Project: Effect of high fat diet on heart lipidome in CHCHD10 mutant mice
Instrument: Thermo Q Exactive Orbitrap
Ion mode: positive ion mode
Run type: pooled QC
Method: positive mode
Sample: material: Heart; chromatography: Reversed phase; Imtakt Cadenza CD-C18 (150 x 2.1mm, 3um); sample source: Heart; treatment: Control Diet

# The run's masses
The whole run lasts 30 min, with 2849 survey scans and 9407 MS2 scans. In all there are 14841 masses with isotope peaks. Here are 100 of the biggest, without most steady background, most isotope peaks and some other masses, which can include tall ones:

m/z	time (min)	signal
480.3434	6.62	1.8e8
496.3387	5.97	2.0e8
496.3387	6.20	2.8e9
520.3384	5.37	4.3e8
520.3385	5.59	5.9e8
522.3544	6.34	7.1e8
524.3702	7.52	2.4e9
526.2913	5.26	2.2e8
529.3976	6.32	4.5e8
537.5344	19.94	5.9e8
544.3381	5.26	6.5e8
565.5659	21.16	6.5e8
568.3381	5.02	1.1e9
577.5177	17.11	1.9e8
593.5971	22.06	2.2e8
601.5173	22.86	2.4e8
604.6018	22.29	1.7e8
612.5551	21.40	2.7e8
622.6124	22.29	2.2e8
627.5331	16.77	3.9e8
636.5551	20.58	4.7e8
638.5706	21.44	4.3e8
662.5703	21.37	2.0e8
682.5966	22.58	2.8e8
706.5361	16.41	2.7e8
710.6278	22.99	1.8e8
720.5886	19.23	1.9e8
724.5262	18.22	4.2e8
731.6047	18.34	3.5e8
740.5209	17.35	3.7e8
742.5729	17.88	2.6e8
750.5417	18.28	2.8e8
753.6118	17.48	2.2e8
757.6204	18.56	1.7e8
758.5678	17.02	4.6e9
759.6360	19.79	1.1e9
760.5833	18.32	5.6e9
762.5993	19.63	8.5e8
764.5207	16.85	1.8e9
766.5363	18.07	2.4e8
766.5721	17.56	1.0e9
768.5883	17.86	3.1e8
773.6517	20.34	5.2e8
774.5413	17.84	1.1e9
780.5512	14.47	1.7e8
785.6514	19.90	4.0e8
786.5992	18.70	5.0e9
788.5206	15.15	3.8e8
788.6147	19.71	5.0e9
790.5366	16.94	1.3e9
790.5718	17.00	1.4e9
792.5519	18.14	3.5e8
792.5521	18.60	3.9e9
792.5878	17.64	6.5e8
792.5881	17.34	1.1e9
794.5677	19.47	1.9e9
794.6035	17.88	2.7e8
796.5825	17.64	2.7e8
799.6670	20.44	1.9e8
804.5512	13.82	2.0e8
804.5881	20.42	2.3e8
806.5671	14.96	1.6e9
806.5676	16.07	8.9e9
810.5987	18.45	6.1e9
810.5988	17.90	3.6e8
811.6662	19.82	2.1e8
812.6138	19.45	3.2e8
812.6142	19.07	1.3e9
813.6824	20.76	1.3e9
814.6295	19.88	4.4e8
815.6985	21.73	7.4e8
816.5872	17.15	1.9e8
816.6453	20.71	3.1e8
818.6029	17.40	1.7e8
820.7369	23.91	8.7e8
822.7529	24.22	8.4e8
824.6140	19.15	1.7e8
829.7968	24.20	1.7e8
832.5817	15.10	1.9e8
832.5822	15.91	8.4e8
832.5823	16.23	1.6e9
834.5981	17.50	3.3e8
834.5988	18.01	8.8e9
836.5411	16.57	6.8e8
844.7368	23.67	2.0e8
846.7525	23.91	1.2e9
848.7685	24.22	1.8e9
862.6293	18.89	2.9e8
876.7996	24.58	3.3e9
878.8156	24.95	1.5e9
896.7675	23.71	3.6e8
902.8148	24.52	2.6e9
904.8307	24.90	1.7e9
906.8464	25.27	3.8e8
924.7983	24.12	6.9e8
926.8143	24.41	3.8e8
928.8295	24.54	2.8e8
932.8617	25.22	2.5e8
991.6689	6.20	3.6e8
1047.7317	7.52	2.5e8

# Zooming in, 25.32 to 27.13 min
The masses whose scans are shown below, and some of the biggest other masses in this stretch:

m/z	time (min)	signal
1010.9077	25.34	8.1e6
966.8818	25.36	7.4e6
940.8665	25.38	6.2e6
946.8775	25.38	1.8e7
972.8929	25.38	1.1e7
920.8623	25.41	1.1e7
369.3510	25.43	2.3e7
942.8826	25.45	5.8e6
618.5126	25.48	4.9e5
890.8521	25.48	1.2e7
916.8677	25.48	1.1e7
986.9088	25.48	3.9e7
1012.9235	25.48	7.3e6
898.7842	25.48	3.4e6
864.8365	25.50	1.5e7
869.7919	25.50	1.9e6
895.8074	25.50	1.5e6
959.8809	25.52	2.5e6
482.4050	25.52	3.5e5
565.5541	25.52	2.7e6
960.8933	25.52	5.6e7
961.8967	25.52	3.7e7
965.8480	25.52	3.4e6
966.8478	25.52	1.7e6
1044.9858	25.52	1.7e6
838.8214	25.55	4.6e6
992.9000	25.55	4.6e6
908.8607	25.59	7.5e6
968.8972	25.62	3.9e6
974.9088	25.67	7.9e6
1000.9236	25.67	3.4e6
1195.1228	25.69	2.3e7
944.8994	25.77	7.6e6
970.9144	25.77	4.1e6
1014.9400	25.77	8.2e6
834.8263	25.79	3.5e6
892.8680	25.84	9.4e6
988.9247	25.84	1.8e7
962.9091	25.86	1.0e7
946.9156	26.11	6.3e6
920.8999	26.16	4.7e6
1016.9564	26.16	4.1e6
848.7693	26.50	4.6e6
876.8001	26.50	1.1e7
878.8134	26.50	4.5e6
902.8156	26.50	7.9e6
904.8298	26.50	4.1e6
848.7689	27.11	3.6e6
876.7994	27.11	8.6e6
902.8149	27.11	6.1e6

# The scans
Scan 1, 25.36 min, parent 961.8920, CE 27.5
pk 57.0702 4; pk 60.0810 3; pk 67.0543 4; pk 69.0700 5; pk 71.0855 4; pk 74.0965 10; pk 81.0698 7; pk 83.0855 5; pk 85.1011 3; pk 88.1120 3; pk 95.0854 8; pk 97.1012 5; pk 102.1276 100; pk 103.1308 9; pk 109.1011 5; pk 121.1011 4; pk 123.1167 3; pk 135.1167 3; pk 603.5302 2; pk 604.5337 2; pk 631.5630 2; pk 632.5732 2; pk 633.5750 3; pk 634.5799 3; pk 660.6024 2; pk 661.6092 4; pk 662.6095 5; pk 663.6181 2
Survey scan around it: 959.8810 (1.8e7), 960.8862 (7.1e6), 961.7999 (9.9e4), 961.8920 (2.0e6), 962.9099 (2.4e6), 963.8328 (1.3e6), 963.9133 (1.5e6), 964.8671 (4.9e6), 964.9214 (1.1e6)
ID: Low-mass fragments fit 102.1276 C6H16N+, 95.0854 C7H11+, 81.0698 C6H9+, 74.0965 C4H12N+.

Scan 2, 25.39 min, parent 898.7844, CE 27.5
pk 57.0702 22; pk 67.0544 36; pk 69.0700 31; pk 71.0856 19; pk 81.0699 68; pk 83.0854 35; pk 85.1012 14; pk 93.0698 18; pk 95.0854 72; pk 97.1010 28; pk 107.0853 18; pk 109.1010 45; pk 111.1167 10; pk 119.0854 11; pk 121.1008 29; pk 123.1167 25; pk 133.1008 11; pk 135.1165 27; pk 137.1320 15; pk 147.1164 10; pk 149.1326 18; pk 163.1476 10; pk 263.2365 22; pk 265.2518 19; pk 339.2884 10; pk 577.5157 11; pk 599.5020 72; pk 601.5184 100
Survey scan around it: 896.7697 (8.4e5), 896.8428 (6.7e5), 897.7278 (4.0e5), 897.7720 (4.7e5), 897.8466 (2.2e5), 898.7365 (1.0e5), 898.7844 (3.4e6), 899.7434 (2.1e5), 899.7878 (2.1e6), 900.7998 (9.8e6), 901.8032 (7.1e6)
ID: Ion formula probably C57H104NO6+.
Peaks:
  601.5184 C39H69O4+
  599.5020 C39H67O4+
  339.2884 C21H39O3+
  265.2518 C18H33O+
  263.2365 C18H31O+
  163.1476 C12H19+
  149.1326 C11H17+
  147.1164 C11H15+
  137.1320 C10H17+
  135.1165 C10H15+
  133.1008 C10H13+
  123.1167 C9H15+
  121.1008 C9H13+
  119.0854 C9H11+
  111.1167 C8H15+
  109.1010 C8H13+
  107.0853 C8H11+
  97.1010 C7H13+
  95.0854 C7H11+
  93.0698 C7H9+
  85.1012 C6H13+
  83.0854 C6H11+
  81.0699 C6H9+
  71.0856 C5H11+
  69.0700 C5H9+
  67.0544 C5H7+
  57.0702 C4H9+

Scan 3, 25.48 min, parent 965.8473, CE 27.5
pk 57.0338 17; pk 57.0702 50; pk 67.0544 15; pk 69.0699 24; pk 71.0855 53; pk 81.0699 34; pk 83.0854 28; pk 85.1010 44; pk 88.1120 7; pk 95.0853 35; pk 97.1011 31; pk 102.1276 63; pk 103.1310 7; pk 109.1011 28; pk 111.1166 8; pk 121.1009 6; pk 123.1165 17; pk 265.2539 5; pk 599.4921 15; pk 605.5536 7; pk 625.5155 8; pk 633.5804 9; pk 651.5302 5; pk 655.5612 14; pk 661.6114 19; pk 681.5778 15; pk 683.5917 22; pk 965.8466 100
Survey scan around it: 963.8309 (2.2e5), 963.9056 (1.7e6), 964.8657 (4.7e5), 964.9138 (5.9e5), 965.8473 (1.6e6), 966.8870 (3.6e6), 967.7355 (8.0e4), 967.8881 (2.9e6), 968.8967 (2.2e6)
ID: The ion is C61H114NaO6+. Estimated probability 0.98. Likely class: Glycerolipids. Another ion of the same compound would help confirm this.
Peaks:
  965.8466 C61H114NaO6+ precursor
  683.5917 C43H80NaO4+
  681.5778 C43H78NaO4+
  655.5612 C41H76NaO4+
  651.5302 C41H72NaO4+
  625.5155 C39H70NaO4+
  123.1165 C9H15+
  121.1009 C9H13+
  111.1166 C8H15+
  109.1011 C8H13+
  97.1011 C7H13+
  95.0853 C7H11+
  85.1010 C6H13+
  83.0854 C6H11+
  81.0699 C6H9+
  71.0855 C5H11+
  69.0699 C5H9+
  67.0544 C5H7+
  57.0702 C4H9+
  57.0338 C3H5O+

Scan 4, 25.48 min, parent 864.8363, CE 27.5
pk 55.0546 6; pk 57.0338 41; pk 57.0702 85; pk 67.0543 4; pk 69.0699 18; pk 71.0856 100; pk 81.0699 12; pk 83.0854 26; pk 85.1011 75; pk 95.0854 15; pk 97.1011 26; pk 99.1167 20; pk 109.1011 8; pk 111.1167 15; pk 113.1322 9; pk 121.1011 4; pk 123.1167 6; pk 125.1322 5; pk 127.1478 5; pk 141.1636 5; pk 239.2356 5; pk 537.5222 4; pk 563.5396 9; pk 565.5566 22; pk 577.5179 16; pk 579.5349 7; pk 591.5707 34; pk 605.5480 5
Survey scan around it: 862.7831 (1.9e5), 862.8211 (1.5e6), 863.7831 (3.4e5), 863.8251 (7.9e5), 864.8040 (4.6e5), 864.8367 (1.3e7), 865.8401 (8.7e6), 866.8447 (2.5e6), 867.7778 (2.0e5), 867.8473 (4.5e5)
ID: Ion formula probably C55H110NO5+.
Peaks:
  591.5707 C39H75O3+
  579.5349 C37H71O4+
  565.5566 C37H73O3+
  563.5396 C37H71O3+
  239.2356 C16H31O+
  141.1636 C10H21+
  127.1478 C9H19+
  125.1322 C9H17+
  123.1167 C9H15+
  113.1322 C8H17+
  111.1167 C8H15+
  109.1011 C8H13+
  99.1167 C7H15+
  97.1011 C7H13+
  95.0854 C7H11+
  85.1011 C6H13+
  83.0854 C6H11+
  81.0699 C6H9+
  71.0856 C5H11+
  69.0699 C5H9+
  67.0543 C5H7+
  57.0702 C4H9+
  57.0338 C3H5O+
  55.0546 C4H7+

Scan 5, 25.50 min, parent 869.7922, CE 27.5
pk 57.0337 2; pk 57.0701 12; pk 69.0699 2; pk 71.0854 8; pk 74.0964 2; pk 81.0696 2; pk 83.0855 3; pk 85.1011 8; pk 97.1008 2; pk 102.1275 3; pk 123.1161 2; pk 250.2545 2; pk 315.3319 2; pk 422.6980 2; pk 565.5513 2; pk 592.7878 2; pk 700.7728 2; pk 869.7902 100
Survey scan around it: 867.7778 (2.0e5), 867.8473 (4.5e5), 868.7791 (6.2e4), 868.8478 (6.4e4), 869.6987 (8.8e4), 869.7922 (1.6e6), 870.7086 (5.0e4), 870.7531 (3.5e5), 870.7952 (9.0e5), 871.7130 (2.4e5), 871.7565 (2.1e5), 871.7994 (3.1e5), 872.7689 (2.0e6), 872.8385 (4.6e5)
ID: Ion formula probably C55H106NaO5+.
Peaks:
  869.7902 C55H106NaO5+ precursor
  123.1161 C9H15+
  97.1008 C7H13+
  85.1011 C6H13+
  83.0855 C6H11+
  81.0696 C6H9+
  71.0854 C5H11+
  69.0699 C5H9+
  57.0701 C4H9+
  57.0337 C3H5O+

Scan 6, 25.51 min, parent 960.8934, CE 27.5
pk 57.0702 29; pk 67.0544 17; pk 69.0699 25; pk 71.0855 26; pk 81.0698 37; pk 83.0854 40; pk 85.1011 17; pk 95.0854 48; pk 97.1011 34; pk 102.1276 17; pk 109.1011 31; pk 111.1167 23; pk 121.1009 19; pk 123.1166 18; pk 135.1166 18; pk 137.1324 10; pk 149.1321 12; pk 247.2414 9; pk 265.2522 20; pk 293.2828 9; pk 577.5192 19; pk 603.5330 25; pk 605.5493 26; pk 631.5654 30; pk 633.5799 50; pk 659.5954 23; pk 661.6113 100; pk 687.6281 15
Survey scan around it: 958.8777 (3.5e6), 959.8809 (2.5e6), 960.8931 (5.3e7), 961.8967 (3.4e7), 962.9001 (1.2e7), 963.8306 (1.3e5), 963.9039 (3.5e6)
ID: The ion is C61H118NO6+. Estimated probability 1.00. Likely class: Glycerolipids.
Peaks:
  687.6281 C45H83O4+
  661.6113 C43H81O4+
  659.5954 C43H79O4+
  633.5799 C41H77O4+
  631.5654 C41H75O4+
  605.5493 C39H73O4+
  603.5330 C39H71O4+
  577.5192 C37H69O4+
  293.2828 C20H37O+
  265.2522 C18H33O+
  247.2414 C18H31+
  149.1321 C11H17+
  137.1324 C10H17+
  135.1166 C10H15+
  123.1166 C9H15+
  121.1009 C9H13+
  111.1167 C8H15+
  109.1011 C8H13+
  97.1011 C7H13+
  95.0854 C7H11+
  85.1011 C6H13+
  83.0854 C6H11+
  81.0698 C6H9+
  71.0855 C5H11+
  69.0699 C5H9+
  67.0544 C5H7+
  57.0702 C4H9+

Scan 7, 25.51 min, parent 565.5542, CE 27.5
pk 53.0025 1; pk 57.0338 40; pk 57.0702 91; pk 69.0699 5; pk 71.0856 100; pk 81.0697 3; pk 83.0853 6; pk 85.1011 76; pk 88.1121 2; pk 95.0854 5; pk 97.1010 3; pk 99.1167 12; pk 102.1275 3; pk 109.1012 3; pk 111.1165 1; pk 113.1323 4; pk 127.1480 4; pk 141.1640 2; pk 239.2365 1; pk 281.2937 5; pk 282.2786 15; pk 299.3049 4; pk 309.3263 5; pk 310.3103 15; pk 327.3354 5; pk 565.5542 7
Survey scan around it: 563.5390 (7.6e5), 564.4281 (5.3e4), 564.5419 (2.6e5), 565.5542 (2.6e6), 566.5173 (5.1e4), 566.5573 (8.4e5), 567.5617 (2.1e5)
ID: Candidate ion formulas, none certain: C37H73O3+ 0.82. The first would be C37H72O3 as [M+H]+. Assuming C37H73O3+: assigned product ions: 99.1167 C7H15+, 95.0854 C7H11+, 85.1011 C6H13+, 83.0853 C6H11+, 71.0856 C5H11+, 69.0699 C5H9+, 57.0702 C4H9+, 57.0338 C3H5O+.

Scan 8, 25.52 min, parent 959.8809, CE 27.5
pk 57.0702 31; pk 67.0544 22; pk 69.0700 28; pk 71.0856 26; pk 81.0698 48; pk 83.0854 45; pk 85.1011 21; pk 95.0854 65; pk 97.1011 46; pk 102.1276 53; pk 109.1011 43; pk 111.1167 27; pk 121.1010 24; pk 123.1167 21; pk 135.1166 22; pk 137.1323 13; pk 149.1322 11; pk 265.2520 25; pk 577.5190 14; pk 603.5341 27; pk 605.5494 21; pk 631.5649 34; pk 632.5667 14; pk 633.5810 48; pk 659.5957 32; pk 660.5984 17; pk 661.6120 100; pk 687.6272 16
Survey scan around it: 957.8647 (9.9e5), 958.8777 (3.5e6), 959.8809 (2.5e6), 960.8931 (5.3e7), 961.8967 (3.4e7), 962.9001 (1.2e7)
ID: The ion is C61H116NO6+. Estimated probability 0.95. Likely class: Glycerolipids. What was isolated is the M+1 isotope of that ion.

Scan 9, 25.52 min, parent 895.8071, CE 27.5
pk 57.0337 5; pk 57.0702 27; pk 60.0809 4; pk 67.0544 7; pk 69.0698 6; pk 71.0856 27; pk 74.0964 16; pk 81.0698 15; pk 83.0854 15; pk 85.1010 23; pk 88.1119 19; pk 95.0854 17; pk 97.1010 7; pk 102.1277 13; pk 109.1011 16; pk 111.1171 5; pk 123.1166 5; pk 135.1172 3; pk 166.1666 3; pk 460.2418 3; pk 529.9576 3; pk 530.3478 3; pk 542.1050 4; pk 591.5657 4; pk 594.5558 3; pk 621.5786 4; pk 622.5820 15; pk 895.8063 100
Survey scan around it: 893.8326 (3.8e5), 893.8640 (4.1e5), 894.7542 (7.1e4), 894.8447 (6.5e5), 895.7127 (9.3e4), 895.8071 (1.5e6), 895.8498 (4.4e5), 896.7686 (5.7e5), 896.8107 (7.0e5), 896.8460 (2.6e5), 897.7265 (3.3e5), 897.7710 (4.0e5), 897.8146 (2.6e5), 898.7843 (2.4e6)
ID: Ion formula probably C57H108NaO5+.
Peaks:
  895.8063 C57H108NaO5+ precursor
  591.5657 C37H76NaO3+
  135.1172 C10H15+
  123.1166 C9H15+
  111.1171 C8H15+
  109.1011 C8H13+
  97.1010 C7H13+
  95.0854 C7H11+
  85.1010 C6H13+
  83.0854 C6H11+
  81.0698 C6H9+
  71.0856 C5H11+
  69.0698 C5H9+
  67.0544 C5H7+
  57.0702 C4H9+
  57.0337 C3H5O+

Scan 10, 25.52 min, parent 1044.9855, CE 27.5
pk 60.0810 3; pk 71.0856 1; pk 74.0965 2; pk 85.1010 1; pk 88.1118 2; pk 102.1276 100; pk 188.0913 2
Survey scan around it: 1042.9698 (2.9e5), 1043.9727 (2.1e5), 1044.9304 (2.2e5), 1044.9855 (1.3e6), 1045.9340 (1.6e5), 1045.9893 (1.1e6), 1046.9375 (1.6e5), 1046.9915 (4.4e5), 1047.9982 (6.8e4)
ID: Ion formula probably C67H130NO6+. Estimated probability 0.72.

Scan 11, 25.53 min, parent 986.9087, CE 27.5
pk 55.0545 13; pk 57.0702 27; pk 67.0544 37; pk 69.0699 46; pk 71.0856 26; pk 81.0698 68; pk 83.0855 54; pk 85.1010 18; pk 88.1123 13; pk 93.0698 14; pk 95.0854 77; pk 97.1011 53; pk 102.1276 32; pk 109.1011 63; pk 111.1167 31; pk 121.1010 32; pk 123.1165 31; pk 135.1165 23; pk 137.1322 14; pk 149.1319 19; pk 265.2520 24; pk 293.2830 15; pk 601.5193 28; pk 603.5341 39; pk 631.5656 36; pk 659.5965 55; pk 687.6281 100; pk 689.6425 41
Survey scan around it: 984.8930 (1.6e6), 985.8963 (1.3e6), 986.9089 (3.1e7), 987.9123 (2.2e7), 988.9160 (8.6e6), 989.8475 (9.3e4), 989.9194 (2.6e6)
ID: The ion is C63H120NO6+. Estimated probability 1.00. Likely class: Glycerolipids.
Peaks:
  689.6425 C45H85O4+
  687.6281 C45H83O4+
  659.5965 C43H79O4+
  631.5656 C41H75O4+
  603.5341 C39H71O4+
  601.5193 C39H69O4+
  293.2830 C20H37O+
  265.2520 C18H33O+
  149.1319 C11H17+
  137.1322 C10H17+
  135.1165 C10H15+
  123.1165 C9H15+
  121.1010 C9H13+
  111.1167 C8H15+
  109.1011 C8H13+
  97.1011 C7H13+
  95.0854 C7H11+
  93.0698 C7H9+
  85.1010 C6H13+
  83.0855 C6H11+
  81.0698 C6H9+
  71.0856 C5H11+
  69.0699 C5H9+
  67.0544 C5H7+
  57.0702 C4H9+
  55.0545 C4H7+

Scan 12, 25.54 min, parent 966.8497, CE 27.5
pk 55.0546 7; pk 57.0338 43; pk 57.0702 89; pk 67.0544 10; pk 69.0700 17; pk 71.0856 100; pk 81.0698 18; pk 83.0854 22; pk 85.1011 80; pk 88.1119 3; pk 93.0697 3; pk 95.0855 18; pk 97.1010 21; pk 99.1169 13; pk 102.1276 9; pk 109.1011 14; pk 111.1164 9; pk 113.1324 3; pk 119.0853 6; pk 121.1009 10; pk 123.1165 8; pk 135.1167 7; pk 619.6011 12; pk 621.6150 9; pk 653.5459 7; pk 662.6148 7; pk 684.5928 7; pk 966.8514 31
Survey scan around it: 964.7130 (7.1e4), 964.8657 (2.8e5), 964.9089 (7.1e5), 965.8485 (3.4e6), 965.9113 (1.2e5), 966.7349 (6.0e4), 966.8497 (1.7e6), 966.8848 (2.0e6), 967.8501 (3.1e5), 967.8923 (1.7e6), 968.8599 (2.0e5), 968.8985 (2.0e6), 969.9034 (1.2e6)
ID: Low-mass fragments fit 135.1167 C10H15+, 123.1165 C9H15+, 121.1009 C9H13+, 119.0853 C9H11+, 111.1164 C8H15+, 109.1011 C8H13+, 102.1276 C6H16N+, 99.1169 C7H15+, 97.1010 C7H13+, 95.0855 C7H11+, 85.1011 C6H13+, 83.0854 C6H11+, 81.0698 C6H9+, 71.0856 C5H11+, 69.0700 C5H9+, 67.0544 C5H7+, 57.0702 C4H9+, 57.0338 C3H5O+, 55.0546 C4H7+. The spectrum may be mixed.

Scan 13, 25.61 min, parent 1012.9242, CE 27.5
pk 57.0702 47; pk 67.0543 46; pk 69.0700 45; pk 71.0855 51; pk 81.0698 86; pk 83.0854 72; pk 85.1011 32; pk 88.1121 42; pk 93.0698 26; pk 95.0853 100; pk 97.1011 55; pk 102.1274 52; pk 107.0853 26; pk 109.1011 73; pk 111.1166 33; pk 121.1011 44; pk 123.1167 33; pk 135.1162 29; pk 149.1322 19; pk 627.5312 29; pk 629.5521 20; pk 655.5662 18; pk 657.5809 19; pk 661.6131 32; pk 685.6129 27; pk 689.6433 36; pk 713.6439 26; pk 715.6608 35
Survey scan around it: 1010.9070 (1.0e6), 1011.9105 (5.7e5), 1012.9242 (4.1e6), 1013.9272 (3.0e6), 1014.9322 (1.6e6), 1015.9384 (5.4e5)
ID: The ion is C65H122NO6+. Estimated probability 0.95. Likely class: Glycerolipids.
Peaks:
  715.6608 C47H87O4+
  713.6439 C47H85O4+
  689.6433 C45H85O4+
  685.6129 C45H81O4+
  661.6131 C43H81O4+
  657.5809 C43H77O4+
  655.5662 C43H75O4+
  149.1322 C11H17+
  135.1162 C10H15+
  123.1167 C9H15+
  121.1011 C9H13+
  111.1166 C8H15+
  109.1011 C8H13+
  107.0853 C8H11+
  97.1011 C7H13+
  95.0853 C7H11+
  93.0698 C7H9+
  85.1011 C6H13+
  83.0854 C6H11+
  81.0698 C6H9+
  71.0855 C5H11+
  69.0700 C5H9+
  67.0543 C5H7+
  57.0702 C4H9+

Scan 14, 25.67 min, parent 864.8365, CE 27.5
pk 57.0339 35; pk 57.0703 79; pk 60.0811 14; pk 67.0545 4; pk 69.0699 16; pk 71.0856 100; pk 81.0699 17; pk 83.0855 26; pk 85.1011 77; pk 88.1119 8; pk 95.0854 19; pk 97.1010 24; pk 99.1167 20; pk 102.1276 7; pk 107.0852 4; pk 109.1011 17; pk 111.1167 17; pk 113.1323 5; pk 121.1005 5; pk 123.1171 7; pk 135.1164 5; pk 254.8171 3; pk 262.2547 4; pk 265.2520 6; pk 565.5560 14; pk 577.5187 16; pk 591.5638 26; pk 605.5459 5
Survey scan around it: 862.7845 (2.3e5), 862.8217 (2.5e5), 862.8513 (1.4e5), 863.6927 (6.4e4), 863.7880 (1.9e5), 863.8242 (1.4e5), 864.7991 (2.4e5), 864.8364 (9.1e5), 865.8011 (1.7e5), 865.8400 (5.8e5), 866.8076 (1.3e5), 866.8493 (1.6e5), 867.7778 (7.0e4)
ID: Ion formula probably C55H110NO5+.
Peaks:
  565.5560 C37H73O3+
  265.2520 C18H33O+
  135.1164 C10H15+
  123.1171 C9H15+
  121.1005 C9H13+
  113.1323 C8H17+
  111.1167 C8H15+
  109.1011 C8H13+
  99.1167 C7H15+
  97.1010 C7H13+
  95.0854 C7H11+
  85.1011 C6H13+
  83.0855 C6H11+
  81.0699 C6H9+
  71.0856 C5H11+
  69.0699 C5H9+
  57.0703 C4H9+
  57.0339 C3H5O+

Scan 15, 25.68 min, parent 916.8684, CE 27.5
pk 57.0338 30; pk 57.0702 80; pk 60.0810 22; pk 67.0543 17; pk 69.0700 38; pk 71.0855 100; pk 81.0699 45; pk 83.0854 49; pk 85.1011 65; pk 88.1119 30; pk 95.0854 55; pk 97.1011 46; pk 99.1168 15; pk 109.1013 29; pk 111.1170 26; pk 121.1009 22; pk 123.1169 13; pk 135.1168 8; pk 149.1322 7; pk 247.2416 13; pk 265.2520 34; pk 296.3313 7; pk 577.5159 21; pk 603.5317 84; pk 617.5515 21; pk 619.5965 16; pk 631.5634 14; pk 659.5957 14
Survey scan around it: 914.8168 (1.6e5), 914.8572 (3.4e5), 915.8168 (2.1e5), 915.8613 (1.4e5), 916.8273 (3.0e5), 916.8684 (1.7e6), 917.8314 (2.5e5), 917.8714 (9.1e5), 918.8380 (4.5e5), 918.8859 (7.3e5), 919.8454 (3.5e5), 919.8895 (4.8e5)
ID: Ion formula probably C59H114NO5+. Estimated probability 0.74.
Peaks:
  659.5957 C43H79O4+
  631.5634 C41H75O4+
  617.5515 C40H73O4+
  603.5317 C39H71O4+
  296.3313 C20H42N+
  265.2520 C18H33O+
  247.2416 C18H31+
  149.1322 C11H17+
  135.1168 C10H15+
  123.1169 C9H15+
  121.1009 C9H13+
  111.1170 C8H15+
  109.1013 C8H13+
  99.1168 C7H15+
  97.1011 C7H13+
  95.0854 C7H11+
  85.1011 C6H13+
  83.0854 C6H11+
  81.0699 C6H9+
  71.0855 C5H11+
  69.0700 C5H9+
  67.0543 C5H7+
  57.0702 C4H9+
  57.0338 C3H5O+

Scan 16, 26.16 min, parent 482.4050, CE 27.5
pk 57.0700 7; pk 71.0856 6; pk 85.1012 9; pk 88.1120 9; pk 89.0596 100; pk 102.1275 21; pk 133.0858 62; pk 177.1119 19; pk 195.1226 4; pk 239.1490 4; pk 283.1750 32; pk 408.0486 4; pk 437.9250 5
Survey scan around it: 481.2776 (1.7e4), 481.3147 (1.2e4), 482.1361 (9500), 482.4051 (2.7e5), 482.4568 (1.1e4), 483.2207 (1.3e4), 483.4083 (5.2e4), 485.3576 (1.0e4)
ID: The ion is C25H56NO7+. Estimated probability 0.98. Likely class: Organooxygen compounds.
Peaks:
  283.1750 C12H27O7+
  239.1490 C10H23O6+
  195.1226 C8H19O5+
  85.1012 C6H13+
  71.0856 C5H11+
  57.0700 C4H9+

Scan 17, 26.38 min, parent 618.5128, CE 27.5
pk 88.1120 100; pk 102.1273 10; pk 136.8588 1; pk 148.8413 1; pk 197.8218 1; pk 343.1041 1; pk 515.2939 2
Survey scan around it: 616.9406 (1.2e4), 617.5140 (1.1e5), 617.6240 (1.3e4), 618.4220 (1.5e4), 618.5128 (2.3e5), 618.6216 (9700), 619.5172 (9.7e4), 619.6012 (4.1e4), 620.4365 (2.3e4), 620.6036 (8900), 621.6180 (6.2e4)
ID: Low-mass fragments fit 102.1273 C6H16N+, 88.1120 C5H14N+.

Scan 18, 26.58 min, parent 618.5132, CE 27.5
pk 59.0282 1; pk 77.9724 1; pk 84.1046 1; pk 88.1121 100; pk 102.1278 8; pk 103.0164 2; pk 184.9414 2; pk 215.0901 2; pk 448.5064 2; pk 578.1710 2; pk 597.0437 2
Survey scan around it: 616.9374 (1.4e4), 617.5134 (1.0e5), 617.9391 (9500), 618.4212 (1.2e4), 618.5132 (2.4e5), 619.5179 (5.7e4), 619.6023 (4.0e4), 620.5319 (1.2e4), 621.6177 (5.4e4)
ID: Low-mass fragments fit 102.1278 C6H16N+, 88.1121 C5H14N+.

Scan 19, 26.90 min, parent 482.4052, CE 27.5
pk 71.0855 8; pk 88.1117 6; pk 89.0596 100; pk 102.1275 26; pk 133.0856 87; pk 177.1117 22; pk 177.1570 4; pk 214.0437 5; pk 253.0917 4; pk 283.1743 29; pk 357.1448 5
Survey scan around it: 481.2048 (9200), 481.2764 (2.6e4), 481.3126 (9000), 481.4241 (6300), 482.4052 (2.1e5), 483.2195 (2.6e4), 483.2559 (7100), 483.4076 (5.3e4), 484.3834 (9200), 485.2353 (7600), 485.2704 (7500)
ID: The ion is C25H56NO7+. Estimated probability 0.98. Likely class: Organooxygen compounds.
Peaks:
  283.1743 C12H27O7+
  71.0855 C5H11+

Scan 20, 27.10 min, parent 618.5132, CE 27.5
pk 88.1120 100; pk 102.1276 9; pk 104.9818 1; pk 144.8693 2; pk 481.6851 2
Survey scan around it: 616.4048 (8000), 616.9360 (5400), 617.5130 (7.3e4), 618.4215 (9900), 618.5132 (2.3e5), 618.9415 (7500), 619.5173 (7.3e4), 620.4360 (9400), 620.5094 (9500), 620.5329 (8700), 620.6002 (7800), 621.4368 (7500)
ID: Low-mass fragments fit 102.1276 C6H16N+, 88.1120 C5H14N+.

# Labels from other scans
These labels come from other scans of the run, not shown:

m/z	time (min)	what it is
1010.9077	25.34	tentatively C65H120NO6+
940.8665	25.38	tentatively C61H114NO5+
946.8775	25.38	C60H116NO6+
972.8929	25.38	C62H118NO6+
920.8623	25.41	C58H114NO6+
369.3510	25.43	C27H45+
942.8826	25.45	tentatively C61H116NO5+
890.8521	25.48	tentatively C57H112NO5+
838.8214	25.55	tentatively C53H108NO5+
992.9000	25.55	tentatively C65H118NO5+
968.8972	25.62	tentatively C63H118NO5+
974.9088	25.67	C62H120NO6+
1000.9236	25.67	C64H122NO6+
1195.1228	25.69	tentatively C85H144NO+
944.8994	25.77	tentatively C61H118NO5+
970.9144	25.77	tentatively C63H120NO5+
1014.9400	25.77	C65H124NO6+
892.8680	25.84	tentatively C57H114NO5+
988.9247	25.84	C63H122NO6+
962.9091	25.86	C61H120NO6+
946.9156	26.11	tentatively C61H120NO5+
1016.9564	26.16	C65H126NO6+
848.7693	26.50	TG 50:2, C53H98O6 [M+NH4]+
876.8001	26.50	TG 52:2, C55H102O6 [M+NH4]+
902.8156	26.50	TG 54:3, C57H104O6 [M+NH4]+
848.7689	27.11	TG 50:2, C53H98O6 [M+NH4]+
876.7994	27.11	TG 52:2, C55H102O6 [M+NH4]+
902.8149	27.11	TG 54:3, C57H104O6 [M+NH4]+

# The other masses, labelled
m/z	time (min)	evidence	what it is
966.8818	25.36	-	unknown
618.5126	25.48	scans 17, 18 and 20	unknown
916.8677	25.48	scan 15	tentatively C59H114NO5+
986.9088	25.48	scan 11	C63H120NO6+
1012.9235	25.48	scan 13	C65H122NO6+
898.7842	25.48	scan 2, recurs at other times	tentatively C57H104NO6+ (perhaps background, or a peak's tail)
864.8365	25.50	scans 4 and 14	tentatively C55H110NO5+
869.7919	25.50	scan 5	tentatively C55H106NaO5+
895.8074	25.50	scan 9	tentatively C57H108NaO5+
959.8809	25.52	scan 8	perhaps an isotope peak of C61H116NO6+
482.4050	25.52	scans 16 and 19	C25H56NO7+
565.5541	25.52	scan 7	unknown
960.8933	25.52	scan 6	C61H118NO6+
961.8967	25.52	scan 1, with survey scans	probably an isotope peak of 960.8933
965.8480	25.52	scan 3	probably C61H114NaO6+
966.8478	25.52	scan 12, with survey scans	probably an isotope peak of 965.8480
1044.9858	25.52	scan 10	tentatively C67H130NO6+
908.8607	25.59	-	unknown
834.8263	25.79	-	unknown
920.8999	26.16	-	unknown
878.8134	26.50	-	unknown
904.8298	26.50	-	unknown